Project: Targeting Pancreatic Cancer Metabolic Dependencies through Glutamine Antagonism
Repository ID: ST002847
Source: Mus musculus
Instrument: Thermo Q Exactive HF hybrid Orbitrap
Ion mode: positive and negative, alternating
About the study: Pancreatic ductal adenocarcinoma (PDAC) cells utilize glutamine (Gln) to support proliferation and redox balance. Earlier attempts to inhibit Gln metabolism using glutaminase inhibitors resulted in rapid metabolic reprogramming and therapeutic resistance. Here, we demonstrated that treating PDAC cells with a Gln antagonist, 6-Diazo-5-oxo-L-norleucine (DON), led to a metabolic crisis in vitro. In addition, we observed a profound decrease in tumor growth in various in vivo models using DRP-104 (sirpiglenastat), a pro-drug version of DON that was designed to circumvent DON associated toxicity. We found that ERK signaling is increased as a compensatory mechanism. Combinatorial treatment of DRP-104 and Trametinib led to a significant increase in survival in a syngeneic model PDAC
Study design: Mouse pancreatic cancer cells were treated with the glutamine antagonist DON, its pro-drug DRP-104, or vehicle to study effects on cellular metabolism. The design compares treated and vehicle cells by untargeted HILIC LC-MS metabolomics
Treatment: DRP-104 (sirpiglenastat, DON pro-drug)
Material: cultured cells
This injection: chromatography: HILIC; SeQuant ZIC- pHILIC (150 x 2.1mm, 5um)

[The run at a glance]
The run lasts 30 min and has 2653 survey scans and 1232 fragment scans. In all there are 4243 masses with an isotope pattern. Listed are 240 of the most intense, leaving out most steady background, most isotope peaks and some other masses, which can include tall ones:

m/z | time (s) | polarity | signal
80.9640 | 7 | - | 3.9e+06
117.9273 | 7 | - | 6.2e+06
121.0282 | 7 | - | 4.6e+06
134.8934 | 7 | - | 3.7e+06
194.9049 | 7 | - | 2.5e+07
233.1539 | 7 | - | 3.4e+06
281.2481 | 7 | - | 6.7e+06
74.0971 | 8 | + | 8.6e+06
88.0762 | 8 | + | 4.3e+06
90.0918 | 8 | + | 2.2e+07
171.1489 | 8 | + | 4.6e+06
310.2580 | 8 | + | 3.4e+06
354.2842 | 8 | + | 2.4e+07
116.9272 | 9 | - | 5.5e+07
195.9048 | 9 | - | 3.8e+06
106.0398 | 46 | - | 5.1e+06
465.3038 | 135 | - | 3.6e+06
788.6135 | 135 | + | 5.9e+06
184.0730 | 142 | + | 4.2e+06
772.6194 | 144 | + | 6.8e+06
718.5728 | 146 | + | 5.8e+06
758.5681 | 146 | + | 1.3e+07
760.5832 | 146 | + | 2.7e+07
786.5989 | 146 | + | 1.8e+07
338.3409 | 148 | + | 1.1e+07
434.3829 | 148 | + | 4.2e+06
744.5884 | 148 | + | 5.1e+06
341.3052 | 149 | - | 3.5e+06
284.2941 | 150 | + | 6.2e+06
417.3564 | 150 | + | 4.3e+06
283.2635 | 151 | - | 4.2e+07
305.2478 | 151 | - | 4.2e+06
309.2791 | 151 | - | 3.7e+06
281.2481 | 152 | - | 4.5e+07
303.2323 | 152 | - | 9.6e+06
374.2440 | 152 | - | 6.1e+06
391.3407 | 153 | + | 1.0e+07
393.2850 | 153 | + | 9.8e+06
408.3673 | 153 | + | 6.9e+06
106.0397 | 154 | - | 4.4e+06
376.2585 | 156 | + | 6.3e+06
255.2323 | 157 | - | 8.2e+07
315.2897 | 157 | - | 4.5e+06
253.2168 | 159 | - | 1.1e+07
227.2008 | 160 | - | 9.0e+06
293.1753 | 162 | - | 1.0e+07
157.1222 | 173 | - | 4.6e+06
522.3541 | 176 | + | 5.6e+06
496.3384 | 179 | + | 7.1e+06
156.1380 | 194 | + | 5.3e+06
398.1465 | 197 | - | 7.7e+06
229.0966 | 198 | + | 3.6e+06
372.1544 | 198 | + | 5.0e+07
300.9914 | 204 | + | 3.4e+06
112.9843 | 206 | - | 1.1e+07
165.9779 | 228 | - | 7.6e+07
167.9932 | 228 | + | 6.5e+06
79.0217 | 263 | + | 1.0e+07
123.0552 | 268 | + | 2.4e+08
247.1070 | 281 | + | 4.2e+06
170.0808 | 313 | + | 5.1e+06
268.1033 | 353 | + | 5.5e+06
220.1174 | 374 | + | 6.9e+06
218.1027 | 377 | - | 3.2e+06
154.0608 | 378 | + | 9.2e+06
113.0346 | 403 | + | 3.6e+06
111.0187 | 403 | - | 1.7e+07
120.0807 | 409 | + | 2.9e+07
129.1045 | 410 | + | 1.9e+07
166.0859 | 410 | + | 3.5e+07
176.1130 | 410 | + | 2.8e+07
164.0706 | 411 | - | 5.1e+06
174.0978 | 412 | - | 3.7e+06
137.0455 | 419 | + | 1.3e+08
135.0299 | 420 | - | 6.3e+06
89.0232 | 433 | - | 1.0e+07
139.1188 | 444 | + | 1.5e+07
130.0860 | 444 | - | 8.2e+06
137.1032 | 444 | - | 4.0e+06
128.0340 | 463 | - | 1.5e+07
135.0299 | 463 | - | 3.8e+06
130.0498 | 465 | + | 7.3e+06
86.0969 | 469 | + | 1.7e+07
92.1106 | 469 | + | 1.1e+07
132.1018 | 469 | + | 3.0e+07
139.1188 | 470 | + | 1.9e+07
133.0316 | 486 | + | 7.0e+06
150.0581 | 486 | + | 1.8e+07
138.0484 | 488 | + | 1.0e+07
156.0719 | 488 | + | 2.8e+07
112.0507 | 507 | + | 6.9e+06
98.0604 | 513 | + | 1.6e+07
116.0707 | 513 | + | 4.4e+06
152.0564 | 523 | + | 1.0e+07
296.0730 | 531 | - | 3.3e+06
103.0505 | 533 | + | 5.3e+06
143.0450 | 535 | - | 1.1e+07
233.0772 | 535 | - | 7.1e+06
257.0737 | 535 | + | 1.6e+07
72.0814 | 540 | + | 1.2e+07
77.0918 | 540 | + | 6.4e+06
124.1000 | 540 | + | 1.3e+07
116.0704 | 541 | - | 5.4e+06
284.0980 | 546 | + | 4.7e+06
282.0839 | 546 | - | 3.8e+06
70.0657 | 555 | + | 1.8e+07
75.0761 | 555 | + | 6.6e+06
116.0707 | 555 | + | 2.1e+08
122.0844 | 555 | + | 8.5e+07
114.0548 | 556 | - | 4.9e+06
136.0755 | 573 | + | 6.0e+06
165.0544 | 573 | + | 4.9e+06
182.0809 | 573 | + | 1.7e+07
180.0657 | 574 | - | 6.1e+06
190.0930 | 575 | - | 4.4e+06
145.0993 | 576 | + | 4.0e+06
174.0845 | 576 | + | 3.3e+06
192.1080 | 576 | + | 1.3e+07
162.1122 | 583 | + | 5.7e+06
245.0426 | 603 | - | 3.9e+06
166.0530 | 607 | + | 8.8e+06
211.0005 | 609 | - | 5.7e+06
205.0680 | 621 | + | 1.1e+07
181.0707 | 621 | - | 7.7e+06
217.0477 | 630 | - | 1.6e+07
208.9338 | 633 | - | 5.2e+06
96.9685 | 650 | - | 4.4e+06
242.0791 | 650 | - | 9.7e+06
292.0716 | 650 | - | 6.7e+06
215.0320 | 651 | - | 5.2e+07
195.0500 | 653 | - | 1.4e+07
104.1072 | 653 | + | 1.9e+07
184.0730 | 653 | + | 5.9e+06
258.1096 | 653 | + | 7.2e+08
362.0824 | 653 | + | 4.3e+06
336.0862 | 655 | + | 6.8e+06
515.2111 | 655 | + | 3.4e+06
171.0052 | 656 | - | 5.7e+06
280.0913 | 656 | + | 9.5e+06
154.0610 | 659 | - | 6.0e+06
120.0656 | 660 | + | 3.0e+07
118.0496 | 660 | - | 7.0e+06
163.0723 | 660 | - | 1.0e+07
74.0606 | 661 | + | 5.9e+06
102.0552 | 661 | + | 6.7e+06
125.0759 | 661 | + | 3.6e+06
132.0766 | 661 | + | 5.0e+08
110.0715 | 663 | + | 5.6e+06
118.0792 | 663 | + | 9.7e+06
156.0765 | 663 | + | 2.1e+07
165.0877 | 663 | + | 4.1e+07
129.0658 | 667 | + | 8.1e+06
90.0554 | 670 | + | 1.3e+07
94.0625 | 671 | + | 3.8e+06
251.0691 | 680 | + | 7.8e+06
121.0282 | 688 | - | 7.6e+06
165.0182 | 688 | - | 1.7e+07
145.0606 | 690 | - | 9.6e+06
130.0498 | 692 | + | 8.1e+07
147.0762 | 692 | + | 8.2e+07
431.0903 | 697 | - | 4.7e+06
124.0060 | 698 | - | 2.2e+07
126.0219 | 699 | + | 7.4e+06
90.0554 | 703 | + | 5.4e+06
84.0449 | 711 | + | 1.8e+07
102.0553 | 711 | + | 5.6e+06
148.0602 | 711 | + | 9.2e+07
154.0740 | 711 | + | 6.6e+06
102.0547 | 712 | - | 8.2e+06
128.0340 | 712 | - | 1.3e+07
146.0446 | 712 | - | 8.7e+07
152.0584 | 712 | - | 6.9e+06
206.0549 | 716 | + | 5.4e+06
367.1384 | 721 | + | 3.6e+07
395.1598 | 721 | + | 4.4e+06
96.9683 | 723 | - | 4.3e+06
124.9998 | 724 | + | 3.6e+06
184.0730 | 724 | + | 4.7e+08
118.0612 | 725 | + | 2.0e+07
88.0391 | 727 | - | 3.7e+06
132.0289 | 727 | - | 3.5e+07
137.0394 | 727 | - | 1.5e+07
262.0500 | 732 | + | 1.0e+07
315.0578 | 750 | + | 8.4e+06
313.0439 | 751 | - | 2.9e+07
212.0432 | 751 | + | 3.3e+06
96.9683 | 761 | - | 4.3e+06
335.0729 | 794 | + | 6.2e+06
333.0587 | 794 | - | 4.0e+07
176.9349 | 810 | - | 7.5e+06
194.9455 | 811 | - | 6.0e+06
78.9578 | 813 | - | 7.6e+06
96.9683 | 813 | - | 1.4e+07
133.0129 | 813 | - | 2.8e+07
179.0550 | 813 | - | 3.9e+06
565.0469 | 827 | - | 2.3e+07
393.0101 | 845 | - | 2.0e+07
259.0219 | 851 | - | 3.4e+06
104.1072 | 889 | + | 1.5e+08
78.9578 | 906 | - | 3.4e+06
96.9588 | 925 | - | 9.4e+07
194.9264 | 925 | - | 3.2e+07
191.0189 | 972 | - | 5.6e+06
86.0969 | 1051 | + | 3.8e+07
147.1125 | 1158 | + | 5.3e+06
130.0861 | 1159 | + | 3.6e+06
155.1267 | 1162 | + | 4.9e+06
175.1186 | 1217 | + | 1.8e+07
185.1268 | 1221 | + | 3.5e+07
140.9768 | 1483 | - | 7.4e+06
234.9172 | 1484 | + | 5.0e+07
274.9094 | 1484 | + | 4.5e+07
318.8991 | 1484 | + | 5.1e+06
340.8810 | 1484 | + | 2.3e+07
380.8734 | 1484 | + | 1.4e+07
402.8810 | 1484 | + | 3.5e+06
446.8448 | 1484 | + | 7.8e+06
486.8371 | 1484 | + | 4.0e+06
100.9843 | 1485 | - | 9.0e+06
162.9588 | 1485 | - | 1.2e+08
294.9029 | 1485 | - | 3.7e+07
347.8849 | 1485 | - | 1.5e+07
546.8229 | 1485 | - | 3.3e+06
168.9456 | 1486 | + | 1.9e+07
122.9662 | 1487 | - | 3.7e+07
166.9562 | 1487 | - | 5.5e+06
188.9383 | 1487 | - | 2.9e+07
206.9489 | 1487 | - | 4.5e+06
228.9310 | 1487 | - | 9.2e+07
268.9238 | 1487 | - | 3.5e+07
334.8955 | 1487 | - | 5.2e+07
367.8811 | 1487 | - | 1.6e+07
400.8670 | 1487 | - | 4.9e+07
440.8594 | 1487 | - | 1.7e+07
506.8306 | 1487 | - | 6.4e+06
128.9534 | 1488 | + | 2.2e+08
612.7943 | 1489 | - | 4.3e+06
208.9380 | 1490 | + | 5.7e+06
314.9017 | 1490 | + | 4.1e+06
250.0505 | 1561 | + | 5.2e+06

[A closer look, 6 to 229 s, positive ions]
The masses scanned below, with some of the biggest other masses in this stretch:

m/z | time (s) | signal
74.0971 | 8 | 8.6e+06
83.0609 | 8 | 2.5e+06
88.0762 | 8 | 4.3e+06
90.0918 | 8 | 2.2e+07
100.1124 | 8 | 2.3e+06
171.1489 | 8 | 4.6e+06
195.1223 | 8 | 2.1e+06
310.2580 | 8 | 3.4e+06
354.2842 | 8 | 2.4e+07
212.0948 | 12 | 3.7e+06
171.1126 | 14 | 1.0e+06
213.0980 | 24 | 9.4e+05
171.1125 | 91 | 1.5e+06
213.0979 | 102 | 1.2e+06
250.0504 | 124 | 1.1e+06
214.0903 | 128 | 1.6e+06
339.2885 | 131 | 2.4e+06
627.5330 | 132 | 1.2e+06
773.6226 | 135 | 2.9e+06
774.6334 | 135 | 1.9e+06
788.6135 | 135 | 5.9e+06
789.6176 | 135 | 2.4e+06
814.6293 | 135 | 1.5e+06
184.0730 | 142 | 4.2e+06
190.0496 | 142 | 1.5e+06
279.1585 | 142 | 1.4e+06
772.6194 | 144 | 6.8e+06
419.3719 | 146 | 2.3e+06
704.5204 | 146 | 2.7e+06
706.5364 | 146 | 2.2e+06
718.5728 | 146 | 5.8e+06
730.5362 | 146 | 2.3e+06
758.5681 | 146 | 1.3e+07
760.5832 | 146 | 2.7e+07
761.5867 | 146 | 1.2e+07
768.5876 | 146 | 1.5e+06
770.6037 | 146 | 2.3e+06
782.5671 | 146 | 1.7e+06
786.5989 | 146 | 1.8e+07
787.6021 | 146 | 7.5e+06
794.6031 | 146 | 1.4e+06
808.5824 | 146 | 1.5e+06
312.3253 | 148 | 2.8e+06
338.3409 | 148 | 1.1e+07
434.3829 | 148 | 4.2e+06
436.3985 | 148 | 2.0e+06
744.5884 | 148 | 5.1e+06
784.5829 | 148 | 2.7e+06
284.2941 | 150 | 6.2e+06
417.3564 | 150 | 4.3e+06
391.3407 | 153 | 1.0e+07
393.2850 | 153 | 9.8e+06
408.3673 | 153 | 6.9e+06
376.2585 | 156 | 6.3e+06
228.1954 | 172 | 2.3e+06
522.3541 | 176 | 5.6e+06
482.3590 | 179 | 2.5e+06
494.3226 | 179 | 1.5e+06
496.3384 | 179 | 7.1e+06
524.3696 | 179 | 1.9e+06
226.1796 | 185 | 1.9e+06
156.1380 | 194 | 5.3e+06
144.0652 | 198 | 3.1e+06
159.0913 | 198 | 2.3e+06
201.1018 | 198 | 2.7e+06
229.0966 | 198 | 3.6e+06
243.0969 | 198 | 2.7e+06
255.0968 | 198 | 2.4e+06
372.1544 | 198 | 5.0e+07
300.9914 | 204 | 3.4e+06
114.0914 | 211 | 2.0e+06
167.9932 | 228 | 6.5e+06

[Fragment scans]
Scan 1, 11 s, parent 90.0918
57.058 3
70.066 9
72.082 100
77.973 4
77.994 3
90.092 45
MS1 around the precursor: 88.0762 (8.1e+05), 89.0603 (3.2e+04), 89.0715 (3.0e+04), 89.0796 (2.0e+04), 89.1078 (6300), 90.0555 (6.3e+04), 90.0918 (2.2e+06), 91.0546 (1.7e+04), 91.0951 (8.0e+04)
C4H12NO+; most likely C4H11NO as [M+H]+. No structure assigned. Confidence 0.81.
Ranked candidates for C4H11NO [M+H]+: 0.48 Dimethylethanolamine, CN(C)CCO | 0.04 2-(ethylamino)ethanol, CCNCCO | 0.48 other
Peak assignments: 72.082 C4H10N+ (loss of H2O) | 90.092 C4H12NO+ (precursor)

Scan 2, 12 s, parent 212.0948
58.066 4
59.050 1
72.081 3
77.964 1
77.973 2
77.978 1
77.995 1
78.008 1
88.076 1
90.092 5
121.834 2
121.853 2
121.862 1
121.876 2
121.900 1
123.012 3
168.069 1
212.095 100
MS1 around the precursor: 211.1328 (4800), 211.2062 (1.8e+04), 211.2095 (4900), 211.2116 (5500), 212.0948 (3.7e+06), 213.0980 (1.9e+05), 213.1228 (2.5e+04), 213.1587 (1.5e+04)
The ion is C7H18NO4S+. Confidence 0.98. Likely class: Organic sulfonic acids and derivatives.
Ranked candidates for C7H17NO4S [M+H]+: 0.38 C[N+](C)(CCO)CCCS(=O)(=O)[O-] | 0.62 other
Peak assignments: 58.066 C3H8N+ | 59.050 C3H7O+ | 72.081 C4H10N+ | 88.076 C4H10NO+ | 90.092 C4H12NO+ | 123.012 C3H7O3S+ (loss of C4H11NO) | 212.095 C7H18NO4S+ (precursor)

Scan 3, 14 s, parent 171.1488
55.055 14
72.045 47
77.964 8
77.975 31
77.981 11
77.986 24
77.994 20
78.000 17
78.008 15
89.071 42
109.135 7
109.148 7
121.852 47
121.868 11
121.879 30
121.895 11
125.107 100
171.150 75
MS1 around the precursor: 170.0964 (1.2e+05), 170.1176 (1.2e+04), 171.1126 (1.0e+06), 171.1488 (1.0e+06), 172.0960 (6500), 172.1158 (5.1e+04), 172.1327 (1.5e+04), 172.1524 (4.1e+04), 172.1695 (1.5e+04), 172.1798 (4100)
Best ion formula, uncertain: C9H19N2O+. This scan alone may not settle the call. The spectrum may be mixed.

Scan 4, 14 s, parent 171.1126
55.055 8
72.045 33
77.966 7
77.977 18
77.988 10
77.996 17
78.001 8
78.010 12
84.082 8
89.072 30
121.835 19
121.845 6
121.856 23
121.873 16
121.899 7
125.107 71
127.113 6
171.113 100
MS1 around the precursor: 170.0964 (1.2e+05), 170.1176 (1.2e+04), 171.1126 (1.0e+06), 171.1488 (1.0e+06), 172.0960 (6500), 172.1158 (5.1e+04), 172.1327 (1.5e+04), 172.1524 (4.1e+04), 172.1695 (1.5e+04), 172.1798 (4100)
Best ion formula, uncertain: C8H15N2O2+. Confidence 0.65. The spectrum may be mixed.
Peak assignments: 55.055 C4H7+ | 72.045 C3H6NO+ (loss of C5H9NO) | 84.082 C5H10N+ (loss of C3H5NO2) | 89.072 C3H9N2O+ (loss of C5H6O) | 125.107 C7H13N2+ (loss of CH2O2) | 171.113 C8H15N2O2+ (precursor)

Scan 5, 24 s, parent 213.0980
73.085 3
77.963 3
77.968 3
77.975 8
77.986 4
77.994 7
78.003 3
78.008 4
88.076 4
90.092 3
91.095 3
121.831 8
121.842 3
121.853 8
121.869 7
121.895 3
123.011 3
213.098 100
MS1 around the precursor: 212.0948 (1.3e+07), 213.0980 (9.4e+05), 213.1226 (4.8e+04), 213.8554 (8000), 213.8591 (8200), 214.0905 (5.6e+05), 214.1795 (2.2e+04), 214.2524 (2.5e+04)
The ion is C7H18NO4S+. The selected precursor is its M+1 isotope peak.

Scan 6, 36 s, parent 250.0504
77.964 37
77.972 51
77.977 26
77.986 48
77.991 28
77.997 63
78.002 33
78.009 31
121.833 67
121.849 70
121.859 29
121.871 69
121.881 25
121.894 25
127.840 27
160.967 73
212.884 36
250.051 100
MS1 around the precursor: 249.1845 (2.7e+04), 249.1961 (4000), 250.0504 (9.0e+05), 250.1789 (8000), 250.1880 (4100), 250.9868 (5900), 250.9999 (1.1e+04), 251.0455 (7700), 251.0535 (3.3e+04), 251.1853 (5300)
Reads as inorganic or metal-containing ion. Confidence 0.65.

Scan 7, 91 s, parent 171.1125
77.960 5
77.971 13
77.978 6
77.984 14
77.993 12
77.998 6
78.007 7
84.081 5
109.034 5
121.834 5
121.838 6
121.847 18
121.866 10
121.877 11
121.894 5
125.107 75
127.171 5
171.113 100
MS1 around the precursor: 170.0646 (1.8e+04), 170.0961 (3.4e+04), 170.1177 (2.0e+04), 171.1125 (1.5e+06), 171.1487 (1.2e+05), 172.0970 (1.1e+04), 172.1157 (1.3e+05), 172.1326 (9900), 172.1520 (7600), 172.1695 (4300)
C8H15N2O2+; most likely C8H14N2O2 as [M+H]+. No structure assigned.

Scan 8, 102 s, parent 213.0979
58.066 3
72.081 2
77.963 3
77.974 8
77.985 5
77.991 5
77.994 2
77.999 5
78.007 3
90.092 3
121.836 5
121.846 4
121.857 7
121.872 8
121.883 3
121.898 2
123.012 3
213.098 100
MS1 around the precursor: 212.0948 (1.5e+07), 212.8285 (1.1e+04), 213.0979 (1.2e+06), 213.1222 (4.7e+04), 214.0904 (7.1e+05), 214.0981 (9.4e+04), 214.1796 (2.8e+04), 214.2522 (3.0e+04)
The ion is C7H18NO4S+. The selected precursor is its M+1 isotope peak.

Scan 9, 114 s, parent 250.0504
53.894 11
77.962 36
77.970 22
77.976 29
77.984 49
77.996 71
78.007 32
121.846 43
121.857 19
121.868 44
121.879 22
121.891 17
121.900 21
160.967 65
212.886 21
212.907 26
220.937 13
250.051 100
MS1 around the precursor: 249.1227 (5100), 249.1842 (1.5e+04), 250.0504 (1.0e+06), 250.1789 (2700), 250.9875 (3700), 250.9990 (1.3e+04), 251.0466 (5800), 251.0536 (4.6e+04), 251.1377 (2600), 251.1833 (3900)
Reads as inorganic or metal-containing ion. This scan alone may not settle the call. Confidence 0.78.

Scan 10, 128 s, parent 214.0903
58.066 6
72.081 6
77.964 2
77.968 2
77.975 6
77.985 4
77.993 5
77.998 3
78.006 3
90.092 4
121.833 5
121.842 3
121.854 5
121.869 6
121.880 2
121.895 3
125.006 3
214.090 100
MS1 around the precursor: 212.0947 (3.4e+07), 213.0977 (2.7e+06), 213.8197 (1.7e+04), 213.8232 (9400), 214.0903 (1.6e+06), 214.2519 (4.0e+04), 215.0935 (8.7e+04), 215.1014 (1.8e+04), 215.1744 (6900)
Formula: undetermined. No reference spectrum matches.

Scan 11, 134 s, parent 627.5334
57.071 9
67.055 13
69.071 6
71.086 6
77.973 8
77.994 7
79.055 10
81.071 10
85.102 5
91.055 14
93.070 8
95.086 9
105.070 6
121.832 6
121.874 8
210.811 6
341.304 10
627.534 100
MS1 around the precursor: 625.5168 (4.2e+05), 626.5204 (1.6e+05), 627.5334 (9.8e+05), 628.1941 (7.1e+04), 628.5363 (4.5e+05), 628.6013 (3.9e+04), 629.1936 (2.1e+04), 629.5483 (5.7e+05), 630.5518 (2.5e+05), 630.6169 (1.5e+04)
Best ion formula, uncertain: C41H71O4+. Confidence 0.59.
Peak assignments: 57.071 C4H9+ | 67.055 C5H7+ | 69.071 C5H9+ | 71.086 C5H11+ | 79.055 C6H7+ | 81.071 C6H9+ | 85.102 C6H13+ | 91.055 C7H7+ | 93.070 C7H9+ | 95.086 C7H11+ | 105.070 C8H9+ | 627.534 C41H71O4+ (precursor)

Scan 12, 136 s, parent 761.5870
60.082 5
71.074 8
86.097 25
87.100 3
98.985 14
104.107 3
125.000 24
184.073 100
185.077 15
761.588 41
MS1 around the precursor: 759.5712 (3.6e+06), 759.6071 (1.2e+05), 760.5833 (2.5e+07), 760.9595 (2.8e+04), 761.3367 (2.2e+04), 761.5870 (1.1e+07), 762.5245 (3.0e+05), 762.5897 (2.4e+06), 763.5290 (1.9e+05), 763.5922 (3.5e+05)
The ion is C42H83NO8P+. The selected precursor is its M+1 isotope peak. Confidence 0.97.

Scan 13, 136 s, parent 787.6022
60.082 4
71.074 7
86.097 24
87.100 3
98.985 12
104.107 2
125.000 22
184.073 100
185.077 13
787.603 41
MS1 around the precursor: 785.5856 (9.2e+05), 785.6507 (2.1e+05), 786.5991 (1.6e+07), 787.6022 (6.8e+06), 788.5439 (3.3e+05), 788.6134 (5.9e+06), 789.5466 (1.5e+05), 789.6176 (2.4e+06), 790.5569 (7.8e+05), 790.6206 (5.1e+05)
The ion is C44H85NO8P+. The selected precursor is its M+1 isotope peak. Confidence 0.96.

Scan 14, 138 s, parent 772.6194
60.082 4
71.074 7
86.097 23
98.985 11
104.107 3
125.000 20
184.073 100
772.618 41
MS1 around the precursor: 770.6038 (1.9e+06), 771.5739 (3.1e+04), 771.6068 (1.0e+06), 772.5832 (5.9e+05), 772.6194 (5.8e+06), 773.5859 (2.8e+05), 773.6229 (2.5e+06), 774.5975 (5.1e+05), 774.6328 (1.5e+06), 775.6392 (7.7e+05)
[M+H]+ of PC O-36:2, C44H86NO7P (rule-based lipid annotation). Sum composition; the individual chains are not resolved.
Peak assignments: 86.097 C5H12N+ | 98.985 H4O4P+ | 125.000 C2H6O4P+ | 184.073 C5H15NO4P+ | 772.618 C44H87NO7P+ (precursor)

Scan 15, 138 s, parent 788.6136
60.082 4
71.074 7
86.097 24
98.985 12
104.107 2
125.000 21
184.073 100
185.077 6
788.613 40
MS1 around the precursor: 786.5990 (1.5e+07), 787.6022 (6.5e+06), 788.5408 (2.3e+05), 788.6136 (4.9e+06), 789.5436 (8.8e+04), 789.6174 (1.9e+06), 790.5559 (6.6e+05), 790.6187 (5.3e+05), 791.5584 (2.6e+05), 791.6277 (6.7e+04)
Lipid: PC 36:1 (C44H86NO8P, [M+H]+).
Peak assignments: 86.097 C5H12N+ | 98.985 H4O4P+ | 125.000 C2H6O4P+ | 184.073 C5H15NO4P+ | 788.613 C44H87NO8P+ (precursor)

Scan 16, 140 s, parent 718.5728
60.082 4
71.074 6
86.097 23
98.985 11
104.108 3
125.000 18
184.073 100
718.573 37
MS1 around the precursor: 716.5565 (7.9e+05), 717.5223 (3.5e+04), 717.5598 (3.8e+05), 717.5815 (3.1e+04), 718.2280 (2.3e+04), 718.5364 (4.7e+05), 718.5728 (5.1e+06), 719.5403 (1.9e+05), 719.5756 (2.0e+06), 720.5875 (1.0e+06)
[M+H]+ of PC O-32:1, C40H80NO7P (rule-based lipid annotation).
Peak assignments: 86.097 C5H12N+ | 98.985 H4O4P+ | 125.000 C2H6O4P+ | 184.073 C5H15NO4P+ | 718.573 C40H81NO7P+ (precursor)

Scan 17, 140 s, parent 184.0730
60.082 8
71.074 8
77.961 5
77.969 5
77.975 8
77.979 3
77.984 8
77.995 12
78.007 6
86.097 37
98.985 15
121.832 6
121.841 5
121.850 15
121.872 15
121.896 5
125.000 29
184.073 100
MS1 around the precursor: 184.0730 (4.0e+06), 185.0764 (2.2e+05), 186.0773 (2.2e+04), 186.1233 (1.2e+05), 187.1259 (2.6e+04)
Appears at about the same time as scan 14, whose fragments include this mass, so it may be a piece formed before the scan. Without that clue: The ion is C5H15NO4P+. Possibly formed in the source. Confidence 0.99.
Peak assignments: 60.082 C3H10N+ | 86.097 C5H12N+ (loss of H3PO4) | 98.985 H4O4P+ (loss of C5H11N) | 125.000 C2H6O4P+ (loss of C3H9N) | 184.073 C5H15NO4P+ (precursor)

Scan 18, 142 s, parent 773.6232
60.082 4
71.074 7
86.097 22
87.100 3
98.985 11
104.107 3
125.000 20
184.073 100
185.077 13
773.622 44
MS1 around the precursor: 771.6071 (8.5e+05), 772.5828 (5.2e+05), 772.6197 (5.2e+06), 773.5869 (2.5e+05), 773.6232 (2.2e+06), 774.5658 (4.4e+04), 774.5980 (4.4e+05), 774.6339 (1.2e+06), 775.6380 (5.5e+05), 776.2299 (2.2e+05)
[M+H]+ of PC O-36:2, C44H86NO7P. The selected precursor is its M+1 isotope peak. Confidence 0.92.

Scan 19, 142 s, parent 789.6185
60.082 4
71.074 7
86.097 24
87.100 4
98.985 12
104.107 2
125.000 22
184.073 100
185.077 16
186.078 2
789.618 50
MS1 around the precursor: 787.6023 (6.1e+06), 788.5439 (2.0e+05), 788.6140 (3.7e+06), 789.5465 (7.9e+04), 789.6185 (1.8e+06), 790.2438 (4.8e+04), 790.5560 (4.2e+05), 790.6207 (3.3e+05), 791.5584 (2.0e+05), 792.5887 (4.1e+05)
[M+H]+ of PC 36:1, C44H86NO8P. The selected precursor is its M+1 isotope peak. Confidence 0.90.

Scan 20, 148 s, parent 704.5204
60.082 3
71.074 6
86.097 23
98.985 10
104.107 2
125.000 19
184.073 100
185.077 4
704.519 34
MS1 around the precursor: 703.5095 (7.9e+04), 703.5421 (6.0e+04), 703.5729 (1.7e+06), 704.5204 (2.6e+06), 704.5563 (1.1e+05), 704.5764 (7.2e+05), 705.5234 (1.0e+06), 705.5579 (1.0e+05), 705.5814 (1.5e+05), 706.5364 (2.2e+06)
Level 3: PC 30:1 | C38H74NO8P | [M+H]+.
Peak assignments: 86.097 C5H12N+ | 98.985 H4O4P+ | 125.000 C2H6O4P+ | 184.073 C5H15NO4P+ | 704.519 C38H75NO8P+ (precursor)

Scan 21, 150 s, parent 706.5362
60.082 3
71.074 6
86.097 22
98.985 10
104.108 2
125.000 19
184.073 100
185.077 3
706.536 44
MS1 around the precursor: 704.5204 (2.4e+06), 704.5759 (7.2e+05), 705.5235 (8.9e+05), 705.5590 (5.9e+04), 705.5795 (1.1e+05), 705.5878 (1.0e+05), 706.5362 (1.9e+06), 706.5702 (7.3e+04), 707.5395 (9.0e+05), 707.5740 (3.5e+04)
Level 3: PC 30:0 | C38H76NO8P | [M+H]+.
Peak assignments: 86.097 C5H12N+ | 98.985 H4O4P+ | 125.000 C2H6O4P+ | 184.073 C5H15NO4P+ | 706.536 C38H77NO8P+ (precursor)

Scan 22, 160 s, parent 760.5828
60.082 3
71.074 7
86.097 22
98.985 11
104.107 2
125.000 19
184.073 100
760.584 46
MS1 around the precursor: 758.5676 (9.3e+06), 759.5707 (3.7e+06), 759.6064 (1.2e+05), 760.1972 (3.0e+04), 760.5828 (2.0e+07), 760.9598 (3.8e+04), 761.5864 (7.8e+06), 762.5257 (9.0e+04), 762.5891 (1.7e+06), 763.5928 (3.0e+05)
phosphatidylcholine; PC 34:1; C42H82NO8P; [M+H]+.
Peak assignments: 86.097 C5H12N+ | 98.985 H4O4P+ | 125.000 C2H6O4P+ | 184.073 C5H15NO4P+ | 760.584 C42H83NO8P+ (precursor)

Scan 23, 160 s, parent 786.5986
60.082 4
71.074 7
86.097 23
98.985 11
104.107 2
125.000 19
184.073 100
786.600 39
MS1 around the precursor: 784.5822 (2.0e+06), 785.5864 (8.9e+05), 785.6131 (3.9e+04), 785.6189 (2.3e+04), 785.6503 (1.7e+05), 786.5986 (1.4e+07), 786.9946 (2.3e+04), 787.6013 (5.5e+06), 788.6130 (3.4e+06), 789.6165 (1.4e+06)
Level 3: PC 36:2 | C44H84NO8P | [M+H]+.
Peak assignments: 86.097 C5H12N+ | 98.985 H4O4P+ | 125.000 C2H6O4P+ | 184.073 C5H15NO4P+ | 786.600 C44H85NO8P+ (precursor)

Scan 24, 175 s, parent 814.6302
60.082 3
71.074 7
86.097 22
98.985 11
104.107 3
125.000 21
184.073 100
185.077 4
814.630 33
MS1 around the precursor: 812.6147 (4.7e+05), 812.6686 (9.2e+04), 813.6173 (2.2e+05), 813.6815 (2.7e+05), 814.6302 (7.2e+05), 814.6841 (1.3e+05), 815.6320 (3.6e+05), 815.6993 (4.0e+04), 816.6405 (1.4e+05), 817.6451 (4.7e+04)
Fragments are those of a phosphatidylcholine. Mass fits PC 38:2, C46H88NO8P, as [M+H]+.
Peak assignments: 86.097 C5H12N+ | 98.985 H4O4P+ | 125.000 C2H6O4P+ | 184.073 C5H15NO4P+ | 814.630 C46H89NO8P+ (precursor)

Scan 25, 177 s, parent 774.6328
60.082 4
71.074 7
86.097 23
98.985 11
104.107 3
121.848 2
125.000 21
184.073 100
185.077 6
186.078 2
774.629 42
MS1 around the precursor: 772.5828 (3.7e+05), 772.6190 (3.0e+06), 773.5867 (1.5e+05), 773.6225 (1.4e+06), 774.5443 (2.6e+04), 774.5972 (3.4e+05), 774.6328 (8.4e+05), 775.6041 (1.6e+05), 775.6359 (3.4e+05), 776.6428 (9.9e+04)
ether phosphatidylcholine; PC O-36:1; C44H88NO7P; [M+H]+.
Peak assignments: 86.097 C5H12N+ | 98.985 H4O4P+ | 125.000 C2H6O4P+ | 184.073 C5H15NO4P+

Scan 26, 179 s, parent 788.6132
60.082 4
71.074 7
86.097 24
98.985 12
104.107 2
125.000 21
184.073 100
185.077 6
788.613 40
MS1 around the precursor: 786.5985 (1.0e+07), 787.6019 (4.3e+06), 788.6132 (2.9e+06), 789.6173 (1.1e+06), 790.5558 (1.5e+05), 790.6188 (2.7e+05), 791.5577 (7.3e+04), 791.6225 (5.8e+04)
Fragments are those of a phosphatidylcholine. Mass fits PC 36:1, C44H86NO8P, as [M+H]+.
Peak assignments: 60.082 C3H10N+ | 86.097 C5H12N+ | 98.985 H4O4P+ | 125.000 C2H6O4P+ | 184.073 C5H15NO4P+ | 788.613 C44H87NO8P+ (precursor)

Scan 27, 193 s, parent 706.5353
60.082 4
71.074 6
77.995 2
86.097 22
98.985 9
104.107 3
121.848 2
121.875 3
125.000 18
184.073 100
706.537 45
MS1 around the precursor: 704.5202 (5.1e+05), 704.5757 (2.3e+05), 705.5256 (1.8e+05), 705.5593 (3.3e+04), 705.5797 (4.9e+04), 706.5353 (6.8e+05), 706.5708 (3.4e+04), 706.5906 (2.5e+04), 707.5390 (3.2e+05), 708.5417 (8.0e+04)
phosphatidylcholine; PC 30:0; C38H76NO8P; [M+H]+.
Peak assignments: 86.097 C5H12N+ | 98.985 H4O4P+ | 125.000 C2H6O4P+ | 184.073 C5H15NO4P+ | 706.537 C38H77NO8P+ (precursor)

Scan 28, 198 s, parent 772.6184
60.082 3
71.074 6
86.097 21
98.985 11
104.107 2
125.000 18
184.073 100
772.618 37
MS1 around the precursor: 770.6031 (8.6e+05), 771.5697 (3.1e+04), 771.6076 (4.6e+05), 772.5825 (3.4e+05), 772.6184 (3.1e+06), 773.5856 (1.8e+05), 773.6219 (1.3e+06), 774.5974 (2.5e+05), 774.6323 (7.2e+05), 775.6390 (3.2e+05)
ether phosphatidylcholine; PC O-36:2; C44H86NO7P; [M+H]+.
Peak assignments: 86.097 C5H12N+ | 98.985 H4O4P+ | 125.000 C2H6O4P+ | 184.073 C5H15NO4P+ | 772.618 C44H87NO7P+ (precursor)

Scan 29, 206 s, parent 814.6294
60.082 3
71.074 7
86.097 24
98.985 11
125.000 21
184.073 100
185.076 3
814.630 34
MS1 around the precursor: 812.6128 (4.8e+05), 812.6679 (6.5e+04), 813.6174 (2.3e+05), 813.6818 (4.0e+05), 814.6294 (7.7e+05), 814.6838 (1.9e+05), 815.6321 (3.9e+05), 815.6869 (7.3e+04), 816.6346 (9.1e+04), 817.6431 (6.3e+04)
Level 3: PC 38:2 | C46H88NO8P | [M+H]+.
Peak assignments: 86.097 C5H12N+ | 98.985 H4O4P+ | 125.000 C2H6O4P+ | 184.073 C5H15NO4P+ | 814.630 C46H89NO8P+ (precursor)

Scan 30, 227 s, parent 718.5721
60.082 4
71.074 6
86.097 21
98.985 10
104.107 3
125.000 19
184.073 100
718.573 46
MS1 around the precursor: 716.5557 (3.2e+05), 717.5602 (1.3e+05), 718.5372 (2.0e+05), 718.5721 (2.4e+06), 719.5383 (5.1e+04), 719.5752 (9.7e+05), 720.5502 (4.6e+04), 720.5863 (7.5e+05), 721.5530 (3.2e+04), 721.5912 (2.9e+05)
[M+H]+ of PC O-32:1, C40H80NO7P (rule-based lipid annotation).
Peak assignments: 86.097 C5H12N+ | 98.985 H4O4P+ | 125.000 C2H6O4P+ | 184.073 C5H15NO4P+ | 718.573 C40H81NO7P+ (precursor)

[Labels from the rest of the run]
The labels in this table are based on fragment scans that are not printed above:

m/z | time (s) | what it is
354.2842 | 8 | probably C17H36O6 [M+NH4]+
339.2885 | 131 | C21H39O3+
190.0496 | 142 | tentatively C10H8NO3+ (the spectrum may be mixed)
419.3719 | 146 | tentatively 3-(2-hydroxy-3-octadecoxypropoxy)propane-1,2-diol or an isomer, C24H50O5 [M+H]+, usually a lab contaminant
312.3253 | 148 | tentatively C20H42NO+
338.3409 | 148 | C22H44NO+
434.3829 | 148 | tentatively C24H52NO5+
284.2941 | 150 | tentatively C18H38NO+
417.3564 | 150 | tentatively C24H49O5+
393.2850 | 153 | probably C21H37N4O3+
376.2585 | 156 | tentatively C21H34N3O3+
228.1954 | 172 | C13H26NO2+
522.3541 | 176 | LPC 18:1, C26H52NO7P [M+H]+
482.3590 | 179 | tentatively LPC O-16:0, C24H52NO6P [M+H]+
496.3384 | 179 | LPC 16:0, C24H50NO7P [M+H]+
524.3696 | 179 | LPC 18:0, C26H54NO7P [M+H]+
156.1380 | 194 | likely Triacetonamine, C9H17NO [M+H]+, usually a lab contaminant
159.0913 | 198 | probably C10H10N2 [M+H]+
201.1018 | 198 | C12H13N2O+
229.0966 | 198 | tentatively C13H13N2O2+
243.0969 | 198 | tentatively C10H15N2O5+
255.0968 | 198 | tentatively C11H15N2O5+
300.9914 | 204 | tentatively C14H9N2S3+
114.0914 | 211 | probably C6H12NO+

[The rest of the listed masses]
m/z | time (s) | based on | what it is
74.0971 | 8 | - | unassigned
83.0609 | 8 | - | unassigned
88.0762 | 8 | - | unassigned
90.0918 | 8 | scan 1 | probably C4H11NO [M+H]+
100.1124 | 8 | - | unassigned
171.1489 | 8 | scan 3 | tentatively C9H19N2O+ (the spectrum may be mixed)
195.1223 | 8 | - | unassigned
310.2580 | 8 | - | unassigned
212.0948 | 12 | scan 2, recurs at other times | C7H18NO4S+ (perhaps background, or a peak's tail)
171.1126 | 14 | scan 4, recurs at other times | tentatively C8H15N2O2+ (the spectrum may be mixed) (perhaps background, or a peak's tail)
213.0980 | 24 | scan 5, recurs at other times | perhaps an isotope peak of C7H18NO4S+ (perhaps background, or a peak's tail)
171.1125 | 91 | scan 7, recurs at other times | probably C8H14N2O2 [M+H]+ (perhaps background, or a peak's tail)
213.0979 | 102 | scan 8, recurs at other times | perhaps an isotope peak of C7H18NO4S+ (perhaps background, or a peak's tail)
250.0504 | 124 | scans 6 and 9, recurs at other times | probably an inorganic or metal-containing ion (perhaps background, or a peak's tail)
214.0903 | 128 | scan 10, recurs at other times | unassigned (perhaps background, or a peak's tail)
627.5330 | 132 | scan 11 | tentatively C41H71O4+
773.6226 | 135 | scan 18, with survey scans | probably an isotope peak of 772.6194
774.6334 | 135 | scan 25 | PC O-36:1, C44H88NO7P [M+H]+
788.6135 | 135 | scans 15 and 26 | PC 36:1, C44H86NO8P [M+H]+
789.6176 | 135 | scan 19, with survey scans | probably an isotope peak of 788.6135
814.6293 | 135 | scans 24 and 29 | PC 38:2, C46H88NO8P [M+H]+
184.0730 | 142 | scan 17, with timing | C5H15NO4P+, probably an in-source fragment of the molecule that gives 760.5832 (PC 34:1)
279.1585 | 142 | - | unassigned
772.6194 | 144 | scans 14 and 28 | PC O-36:2, C44H86NO7P [M+H]+
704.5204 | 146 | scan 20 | PC 30:1, C38H74NO8P [M+H]+
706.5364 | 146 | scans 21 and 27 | PC 30:0, C38H76NO8P [M+H]+
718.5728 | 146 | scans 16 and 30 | PC O-32:1, C40H80NO7P [M+H]+
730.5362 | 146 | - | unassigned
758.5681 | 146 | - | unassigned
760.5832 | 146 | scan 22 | PC 34:1, C42H82NO8P [M+H]+
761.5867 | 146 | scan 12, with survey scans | probably an isotope peak of 760.5832
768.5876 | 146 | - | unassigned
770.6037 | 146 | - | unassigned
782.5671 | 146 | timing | probably [M+Na]+ of the molecule that gives 760.5832 (PC 34:1)
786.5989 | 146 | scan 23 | PC 36:2, C44H84NO8P [M+H]+
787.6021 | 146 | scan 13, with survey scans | probably an isotope peak of 786.5989
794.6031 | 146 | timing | probably [M+Na]+ of the molecule that gives 772.6194 (PC O-36:2)
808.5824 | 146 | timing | probably [M+Na]+ of the molecule that gives 786.5989 (PC 36:2)
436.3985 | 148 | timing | probably [M+NH4]+ of the molecule that gives 419.3719 (C24H50O5), usually a lab contaminant
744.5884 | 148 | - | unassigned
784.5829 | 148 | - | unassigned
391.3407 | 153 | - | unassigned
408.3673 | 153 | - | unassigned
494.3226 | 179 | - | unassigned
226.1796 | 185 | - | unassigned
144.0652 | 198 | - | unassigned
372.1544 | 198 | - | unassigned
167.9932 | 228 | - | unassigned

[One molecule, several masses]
- At 144 s, 2 masses probably come from one molecule, PC O-36:2 (C44H86NO7P): 772.6194 [M+H]+ and 794.6031 [M+Na]+.
- At 146 s, 3 masses probably come from one molecule, PC 34:1 (C42H82NO8P): 760.5832 [M+H]+, 782.5671 [M+Na]+ and 184.0730 fragment.
- At 146 s, 2 masses probably come from one molecule, PC 36:2 (C44H84NO8P): 786.5989 [M+H]+ and 808.5824 [M+Na]+.
- At 146 s, 2 masses probably come from one molecule, tentatively 3-(2-hydroxy-3-octadecoxypropoxy)propane-1,2-diol or an isomer (C24H50O5), usually a lab contaminant: 419.3719 [M+H]+ and 436.3985 [M+NH4]+.